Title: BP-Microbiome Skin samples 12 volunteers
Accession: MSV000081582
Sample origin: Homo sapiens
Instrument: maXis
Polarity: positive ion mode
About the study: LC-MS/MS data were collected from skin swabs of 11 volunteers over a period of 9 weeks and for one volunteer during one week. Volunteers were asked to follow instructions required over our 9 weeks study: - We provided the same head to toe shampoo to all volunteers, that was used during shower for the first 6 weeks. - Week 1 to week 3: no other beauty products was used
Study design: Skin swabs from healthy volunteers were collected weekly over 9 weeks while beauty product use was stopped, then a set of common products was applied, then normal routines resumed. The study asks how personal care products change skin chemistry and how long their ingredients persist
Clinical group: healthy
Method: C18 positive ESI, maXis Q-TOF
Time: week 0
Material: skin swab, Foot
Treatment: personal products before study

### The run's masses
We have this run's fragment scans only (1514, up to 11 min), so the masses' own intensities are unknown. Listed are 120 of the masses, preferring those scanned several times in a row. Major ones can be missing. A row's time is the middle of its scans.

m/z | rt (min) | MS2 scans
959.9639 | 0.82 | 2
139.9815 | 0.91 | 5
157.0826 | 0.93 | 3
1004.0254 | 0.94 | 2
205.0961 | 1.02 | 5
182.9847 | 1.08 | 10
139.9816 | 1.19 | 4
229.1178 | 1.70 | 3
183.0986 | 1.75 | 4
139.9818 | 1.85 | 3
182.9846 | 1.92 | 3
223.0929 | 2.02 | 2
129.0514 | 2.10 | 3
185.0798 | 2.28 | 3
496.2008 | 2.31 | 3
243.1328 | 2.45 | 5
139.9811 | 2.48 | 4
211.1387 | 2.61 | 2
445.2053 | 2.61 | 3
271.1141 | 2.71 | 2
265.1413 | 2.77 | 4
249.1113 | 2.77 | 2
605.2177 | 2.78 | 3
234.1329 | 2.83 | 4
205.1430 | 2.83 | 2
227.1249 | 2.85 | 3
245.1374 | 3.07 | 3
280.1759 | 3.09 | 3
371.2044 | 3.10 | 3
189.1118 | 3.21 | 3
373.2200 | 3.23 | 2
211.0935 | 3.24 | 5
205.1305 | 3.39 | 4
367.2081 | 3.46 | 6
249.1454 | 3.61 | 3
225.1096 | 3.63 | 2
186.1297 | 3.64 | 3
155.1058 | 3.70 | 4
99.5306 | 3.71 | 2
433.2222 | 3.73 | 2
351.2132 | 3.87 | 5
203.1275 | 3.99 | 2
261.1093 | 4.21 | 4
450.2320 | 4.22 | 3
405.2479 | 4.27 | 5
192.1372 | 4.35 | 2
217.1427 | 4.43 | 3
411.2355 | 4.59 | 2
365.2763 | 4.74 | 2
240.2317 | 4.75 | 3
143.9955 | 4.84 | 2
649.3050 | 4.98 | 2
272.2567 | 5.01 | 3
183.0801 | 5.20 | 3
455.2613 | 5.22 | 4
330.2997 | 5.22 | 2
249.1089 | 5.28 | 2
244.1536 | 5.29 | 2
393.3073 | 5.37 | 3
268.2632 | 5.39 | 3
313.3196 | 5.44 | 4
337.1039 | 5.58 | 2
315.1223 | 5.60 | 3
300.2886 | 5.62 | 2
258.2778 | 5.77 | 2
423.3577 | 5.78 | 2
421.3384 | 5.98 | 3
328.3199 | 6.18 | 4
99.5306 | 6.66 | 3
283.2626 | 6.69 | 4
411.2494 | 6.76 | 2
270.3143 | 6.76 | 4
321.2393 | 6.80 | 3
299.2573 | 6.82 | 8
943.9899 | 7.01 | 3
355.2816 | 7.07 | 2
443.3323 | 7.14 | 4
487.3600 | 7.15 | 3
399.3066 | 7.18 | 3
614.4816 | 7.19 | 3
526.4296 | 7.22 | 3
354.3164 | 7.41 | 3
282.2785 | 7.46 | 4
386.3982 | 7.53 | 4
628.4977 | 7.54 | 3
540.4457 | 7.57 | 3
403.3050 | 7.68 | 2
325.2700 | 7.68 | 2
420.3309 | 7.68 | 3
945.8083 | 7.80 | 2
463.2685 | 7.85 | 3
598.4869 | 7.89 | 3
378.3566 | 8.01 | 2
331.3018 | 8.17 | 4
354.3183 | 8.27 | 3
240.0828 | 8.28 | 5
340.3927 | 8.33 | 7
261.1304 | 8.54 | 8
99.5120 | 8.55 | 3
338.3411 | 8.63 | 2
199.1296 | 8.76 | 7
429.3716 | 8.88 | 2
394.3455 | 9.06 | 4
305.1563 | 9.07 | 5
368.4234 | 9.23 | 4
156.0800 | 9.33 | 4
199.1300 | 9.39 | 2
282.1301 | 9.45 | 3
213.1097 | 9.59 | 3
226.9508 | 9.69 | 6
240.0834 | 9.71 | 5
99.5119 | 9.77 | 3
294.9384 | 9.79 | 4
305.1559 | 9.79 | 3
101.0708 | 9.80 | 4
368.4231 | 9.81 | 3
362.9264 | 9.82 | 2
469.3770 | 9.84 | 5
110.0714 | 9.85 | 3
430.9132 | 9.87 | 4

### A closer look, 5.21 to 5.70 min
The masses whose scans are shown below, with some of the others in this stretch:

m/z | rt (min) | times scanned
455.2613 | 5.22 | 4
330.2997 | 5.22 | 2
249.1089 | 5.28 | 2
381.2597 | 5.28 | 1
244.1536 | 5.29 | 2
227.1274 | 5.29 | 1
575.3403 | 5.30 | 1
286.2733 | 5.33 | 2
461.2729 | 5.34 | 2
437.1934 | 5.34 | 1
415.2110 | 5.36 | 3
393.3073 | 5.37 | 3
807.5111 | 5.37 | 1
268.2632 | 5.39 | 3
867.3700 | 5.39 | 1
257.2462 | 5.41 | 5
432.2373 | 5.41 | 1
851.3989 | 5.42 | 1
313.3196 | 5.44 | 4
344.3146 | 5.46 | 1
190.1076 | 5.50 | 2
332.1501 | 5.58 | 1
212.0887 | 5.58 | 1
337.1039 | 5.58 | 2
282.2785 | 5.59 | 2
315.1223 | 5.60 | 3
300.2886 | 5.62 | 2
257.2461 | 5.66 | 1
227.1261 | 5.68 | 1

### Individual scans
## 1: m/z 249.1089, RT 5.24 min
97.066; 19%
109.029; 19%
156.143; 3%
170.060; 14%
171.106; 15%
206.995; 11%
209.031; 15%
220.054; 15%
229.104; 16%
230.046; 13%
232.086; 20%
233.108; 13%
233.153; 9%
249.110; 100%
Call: Tentative composition C12H18NaO4+. Another ion of the same compound would help confirm this.

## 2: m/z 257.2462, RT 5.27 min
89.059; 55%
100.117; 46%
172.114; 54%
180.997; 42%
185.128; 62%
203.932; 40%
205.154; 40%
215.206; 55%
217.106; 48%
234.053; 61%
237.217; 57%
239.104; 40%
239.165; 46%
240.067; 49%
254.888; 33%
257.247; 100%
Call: Tentative composition C16H33O2+. A better scan would help confirm this. Some main peaks are unassigned, so the spectrum may be mixed.

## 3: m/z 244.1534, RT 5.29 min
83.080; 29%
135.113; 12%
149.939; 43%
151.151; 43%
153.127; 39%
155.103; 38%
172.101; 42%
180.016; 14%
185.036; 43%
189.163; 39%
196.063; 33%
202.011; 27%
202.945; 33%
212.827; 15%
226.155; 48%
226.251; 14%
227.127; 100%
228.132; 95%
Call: Tentative composition C12H22NO4+. A better scan would help confirm this. Some main peaks are unassigned, so the spectrum may be mixed.

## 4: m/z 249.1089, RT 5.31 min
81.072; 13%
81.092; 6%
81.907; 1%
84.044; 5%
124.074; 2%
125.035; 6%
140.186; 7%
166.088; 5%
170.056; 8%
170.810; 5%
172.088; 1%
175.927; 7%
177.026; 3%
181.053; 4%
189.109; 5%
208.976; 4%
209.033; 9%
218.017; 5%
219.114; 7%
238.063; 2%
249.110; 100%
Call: Tentative composition C12H18NaO4+. Another ion of the same compound would help confirm this.

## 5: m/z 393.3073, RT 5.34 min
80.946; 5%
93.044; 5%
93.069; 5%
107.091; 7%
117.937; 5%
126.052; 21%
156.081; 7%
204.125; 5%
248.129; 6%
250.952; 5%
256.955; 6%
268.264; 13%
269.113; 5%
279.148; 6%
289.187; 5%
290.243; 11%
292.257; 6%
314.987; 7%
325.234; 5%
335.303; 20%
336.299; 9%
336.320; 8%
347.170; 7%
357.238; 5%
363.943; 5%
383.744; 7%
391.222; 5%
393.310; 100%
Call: Tentative composition C21H42N2NaO3+. Another ion of the same compound would help confirm this.

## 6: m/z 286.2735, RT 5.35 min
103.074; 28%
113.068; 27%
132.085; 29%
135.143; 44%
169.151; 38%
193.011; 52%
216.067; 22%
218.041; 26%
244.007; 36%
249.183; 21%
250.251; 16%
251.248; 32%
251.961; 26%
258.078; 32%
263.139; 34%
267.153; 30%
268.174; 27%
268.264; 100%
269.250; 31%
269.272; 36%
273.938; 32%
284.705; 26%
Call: Mass differences fit H2O to 268.264, 2 H2O to 250.251.

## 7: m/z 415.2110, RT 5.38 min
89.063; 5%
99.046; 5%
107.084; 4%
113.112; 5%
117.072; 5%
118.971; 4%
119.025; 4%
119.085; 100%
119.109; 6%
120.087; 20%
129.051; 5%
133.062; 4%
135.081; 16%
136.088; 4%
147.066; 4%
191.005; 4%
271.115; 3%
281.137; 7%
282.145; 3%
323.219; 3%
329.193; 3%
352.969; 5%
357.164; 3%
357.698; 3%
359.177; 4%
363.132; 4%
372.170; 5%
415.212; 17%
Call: Likely formula C24H30O6 ([M+H]+, ion C24H31O6+). Confidence 0.80.
Annotated peaks:
- m/z 119.085 C9H11+
- m/z 135.081 C9H11O+
- m/z 281.137 C15H21O5+
- m/z 415.212 precursor

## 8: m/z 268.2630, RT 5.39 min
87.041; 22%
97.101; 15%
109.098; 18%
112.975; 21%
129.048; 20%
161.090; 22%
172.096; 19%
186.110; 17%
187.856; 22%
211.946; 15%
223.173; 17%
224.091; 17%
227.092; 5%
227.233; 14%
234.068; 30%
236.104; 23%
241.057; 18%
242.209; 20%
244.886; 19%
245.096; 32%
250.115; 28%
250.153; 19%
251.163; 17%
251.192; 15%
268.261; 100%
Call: Tentative composition C17H34NO+. A better scan would help confirm this. Some main peaks are unassigned, so the spectrum may be mixed.

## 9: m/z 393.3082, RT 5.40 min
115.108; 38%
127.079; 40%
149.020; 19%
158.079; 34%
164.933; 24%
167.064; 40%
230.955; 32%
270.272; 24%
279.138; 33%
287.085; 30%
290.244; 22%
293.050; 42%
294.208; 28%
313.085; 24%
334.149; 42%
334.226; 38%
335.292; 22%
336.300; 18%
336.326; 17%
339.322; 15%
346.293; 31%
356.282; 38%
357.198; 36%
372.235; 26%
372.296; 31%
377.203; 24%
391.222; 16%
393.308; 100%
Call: Tentative composition C21H42N2NaO3+. Another ion of the same compound would help confirm this. Some main peaks are unassigned, so the spectrum may be mixed.

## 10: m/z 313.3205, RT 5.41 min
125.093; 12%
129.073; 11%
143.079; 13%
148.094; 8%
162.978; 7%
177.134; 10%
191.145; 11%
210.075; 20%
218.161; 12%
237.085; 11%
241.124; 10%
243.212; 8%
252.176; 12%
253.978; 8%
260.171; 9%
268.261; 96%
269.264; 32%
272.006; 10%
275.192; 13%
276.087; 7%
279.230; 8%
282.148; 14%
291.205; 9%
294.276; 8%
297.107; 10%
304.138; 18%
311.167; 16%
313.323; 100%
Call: Tentative composition C19H41N2O+. A better scan would help confirm this.

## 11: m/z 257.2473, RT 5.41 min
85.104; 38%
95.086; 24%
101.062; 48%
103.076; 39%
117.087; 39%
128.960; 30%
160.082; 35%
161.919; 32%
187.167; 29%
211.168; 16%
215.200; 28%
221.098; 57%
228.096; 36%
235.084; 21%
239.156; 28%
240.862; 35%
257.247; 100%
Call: Likely formula C16H32O2 ([M+H]+, ion C16H33O2+). Some main peaks are unassigned, so the spectrum may be mixed.

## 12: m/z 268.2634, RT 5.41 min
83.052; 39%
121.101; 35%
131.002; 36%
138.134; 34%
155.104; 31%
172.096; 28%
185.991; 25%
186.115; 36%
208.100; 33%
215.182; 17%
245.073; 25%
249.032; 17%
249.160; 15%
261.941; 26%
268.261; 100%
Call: Tentative composition C17H34NO+. A better scan would help confirm this. Some main peaks are unassigned, so the spectrum may be mixed.

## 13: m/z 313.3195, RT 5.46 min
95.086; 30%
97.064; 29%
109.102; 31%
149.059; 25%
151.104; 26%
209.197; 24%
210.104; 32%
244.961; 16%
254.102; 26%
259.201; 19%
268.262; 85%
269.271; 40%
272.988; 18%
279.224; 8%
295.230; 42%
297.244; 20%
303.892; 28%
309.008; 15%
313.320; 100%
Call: Tentative composition C19H41N2O+. A better scan would help confirm this.

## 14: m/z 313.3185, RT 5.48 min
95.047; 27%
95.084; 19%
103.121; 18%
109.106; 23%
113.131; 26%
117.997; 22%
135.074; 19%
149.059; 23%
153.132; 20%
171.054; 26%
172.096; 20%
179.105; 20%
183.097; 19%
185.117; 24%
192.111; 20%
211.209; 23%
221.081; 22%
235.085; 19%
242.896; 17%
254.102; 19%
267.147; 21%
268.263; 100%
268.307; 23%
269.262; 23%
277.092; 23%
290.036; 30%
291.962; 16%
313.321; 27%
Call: Tentative composition C19H41N2O+. A better scan would help confirm this. Some main peaks are unassigned, so the spectrum may be mixed.

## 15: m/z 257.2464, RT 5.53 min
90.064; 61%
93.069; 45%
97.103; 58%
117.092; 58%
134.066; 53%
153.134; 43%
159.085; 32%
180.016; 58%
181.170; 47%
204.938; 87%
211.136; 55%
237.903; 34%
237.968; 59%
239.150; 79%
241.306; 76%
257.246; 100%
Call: Tentative composition C16H33O2+. A better scan would help confirm this. Some main peaks are unassigned, so the spectrum may be mixed.

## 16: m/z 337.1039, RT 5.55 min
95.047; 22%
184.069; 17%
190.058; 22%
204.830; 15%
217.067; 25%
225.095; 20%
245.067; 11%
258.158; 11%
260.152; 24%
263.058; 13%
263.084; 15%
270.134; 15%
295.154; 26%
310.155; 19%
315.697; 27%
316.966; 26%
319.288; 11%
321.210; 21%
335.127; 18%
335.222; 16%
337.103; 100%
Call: The ion is C18H18NaO5+. Another ion of the same compound would help confirm this. Some main peaks are unassigned, so the spectrum may be mixed.

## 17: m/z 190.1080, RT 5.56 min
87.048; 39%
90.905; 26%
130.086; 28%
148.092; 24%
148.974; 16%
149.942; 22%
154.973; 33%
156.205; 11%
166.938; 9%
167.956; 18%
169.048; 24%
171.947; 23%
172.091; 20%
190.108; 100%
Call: The ion is C8H16NO4+. A better scan would help confirm this. Some main peaks are unassigned, so the spectrum may be mixed.

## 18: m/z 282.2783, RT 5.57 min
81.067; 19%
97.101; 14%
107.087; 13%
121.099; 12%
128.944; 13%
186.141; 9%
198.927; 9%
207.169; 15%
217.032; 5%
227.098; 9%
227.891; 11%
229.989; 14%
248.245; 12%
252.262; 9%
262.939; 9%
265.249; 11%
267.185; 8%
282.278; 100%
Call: The ion is C18H36NO+. A better scan would help confirm this.

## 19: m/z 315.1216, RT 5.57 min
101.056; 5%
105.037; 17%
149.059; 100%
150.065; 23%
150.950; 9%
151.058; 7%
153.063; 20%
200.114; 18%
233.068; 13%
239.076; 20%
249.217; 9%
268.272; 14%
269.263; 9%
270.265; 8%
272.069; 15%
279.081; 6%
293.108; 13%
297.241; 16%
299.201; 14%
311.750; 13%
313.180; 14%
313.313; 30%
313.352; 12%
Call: The ion is C18H19O5+. A better scan would help confirm this. Some main peaks are unassigned, so the spectrum may be mixed.

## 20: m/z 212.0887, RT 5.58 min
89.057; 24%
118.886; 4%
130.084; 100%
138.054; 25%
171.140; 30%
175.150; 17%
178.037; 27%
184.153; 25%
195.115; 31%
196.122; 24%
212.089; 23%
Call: The ion is C8H15NNaO4+. Another ion of the same compound would help confirm this.

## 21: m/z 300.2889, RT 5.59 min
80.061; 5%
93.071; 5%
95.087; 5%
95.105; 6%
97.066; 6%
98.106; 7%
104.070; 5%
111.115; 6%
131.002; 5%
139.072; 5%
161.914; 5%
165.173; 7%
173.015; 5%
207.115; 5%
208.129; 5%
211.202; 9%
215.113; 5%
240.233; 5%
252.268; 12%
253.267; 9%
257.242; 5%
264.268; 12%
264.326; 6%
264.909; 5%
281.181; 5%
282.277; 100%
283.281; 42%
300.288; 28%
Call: Likely formula C18H37NO2 ([M+H]+, ion C18H38NO2+). Confidence 0.89.
Annotated peaks:
- m/z 93.071 C7H9+
- m/z 97.066 C6H9O+
- m/z 104.070 C4H10NO2+
- m/z 240.233 C15H30NO+ (loss of C3H8O)
- m/z 252.268 C17H34N+ (loss of CH4O2)
- m/z 264.268 C18H34N+ (loss of 2 H2O)
- m/z 282.277 C18H36NO+ (loss of H2O)
- m/z 300.288 precursor

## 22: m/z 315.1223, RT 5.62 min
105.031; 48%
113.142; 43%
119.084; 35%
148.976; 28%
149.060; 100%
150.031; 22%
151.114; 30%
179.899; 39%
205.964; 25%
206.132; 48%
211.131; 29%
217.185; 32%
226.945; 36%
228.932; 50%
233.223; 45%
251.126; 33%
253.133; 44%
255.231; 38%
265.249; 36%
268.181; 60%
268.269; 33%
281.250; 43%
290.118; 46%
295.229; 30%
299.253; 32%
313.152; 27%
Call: The ion is C18H19O5+. A better scan would help confirm this. Some main peaks are unassigned, so the spectrum may be mixed.

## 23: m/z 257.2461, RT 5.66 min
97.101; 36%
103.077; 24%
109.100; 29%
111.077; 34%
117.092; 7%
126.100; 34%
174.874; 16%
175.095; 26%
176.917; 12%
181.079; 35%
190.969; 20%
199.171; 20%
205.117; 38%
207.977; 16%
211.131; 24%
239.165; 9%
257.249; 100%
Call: Tentative composition C16H33O2+. A better scan would help confirm this. Some main peaks are unassigned, so the spectrum may be mixed.

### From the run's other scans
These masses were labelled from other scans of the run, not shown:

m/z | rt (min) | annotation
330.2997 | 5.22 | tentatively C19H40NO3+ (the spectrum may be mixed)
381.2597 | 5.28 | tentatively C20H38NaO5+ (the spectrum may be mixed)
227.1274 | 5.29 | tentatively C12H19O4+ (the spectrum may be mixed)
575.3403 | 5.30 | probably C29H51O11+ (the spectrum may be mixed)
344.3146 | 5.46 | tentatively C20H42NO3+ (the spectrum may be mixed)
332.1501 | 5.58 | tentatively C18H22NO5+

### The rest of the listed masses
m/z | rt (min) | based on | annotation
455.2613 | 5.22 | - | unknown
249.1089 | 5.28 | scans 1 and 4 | tentatively C12H18NaO4+
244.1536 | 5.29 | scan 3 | tentatively C12H22NO4+ (the spectrum may be mixed)
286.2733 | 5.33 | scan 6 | unknown
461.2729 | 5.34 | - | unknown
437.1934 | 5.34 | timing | probably [M+Na]+ of the molecule that gives 415.2110 (C24H30O6)
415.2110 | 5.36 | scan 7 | probably C24H30O6 [M+H]+
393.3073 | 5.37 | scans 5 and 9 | tentatively C21H42N2NaO3+
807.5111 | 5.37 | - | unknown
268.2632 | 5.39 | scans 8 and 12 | tentatively C17H34NO+ (the spectrum may be mixed)
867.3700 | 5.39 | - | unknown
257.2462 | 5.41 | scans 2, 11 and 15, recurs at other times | probably C16H32O2 [M+H]+ (the spectrum may be mixed) (perhaps background, or a peak's tail)
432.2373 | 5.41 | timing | probably [M+NH4]+ of the molecule that gives 415.2110 (C24H30O6)
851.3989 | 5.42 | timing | probably [2M+Na]+ of the molecule that gives 415.2110 (C24H30O6)
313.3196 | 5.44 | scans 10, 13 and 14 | tentatively C19H41N2O+
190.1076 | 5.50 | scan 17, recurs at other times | probably C8H16NO4+ (the spectrum may be mixed) (perhaps background, or a peak's tail)
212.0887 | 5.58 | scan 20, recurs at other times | probably C8H15NNaO4+ (perhaps background, or a peak's tail)
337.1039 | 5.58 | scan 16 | probably C18H18NaO5+ (the spectrum may be mixed)
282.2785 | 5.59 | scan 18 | probably C18H36NO+
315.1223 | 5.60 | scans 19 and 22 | probably C18H19O5+ (the spectrum may be mixed)
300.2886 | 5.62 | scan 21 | probably C18H37NO2 [M+H]+
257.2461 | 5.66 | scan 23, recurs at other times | tentatively C16H33O2+ (the spectrum may be mixed) (perhaps background, or a peak's tail)
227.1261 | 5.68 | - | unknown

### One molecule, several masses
- At 5.36 min, 4 masses probably come from one molecule, C24H30O6: 415.2110 [M+H]+, 437.1934 [M+Na]+, 432.2373 [M+NH4]+ and 851.3989 [2M+Na]+.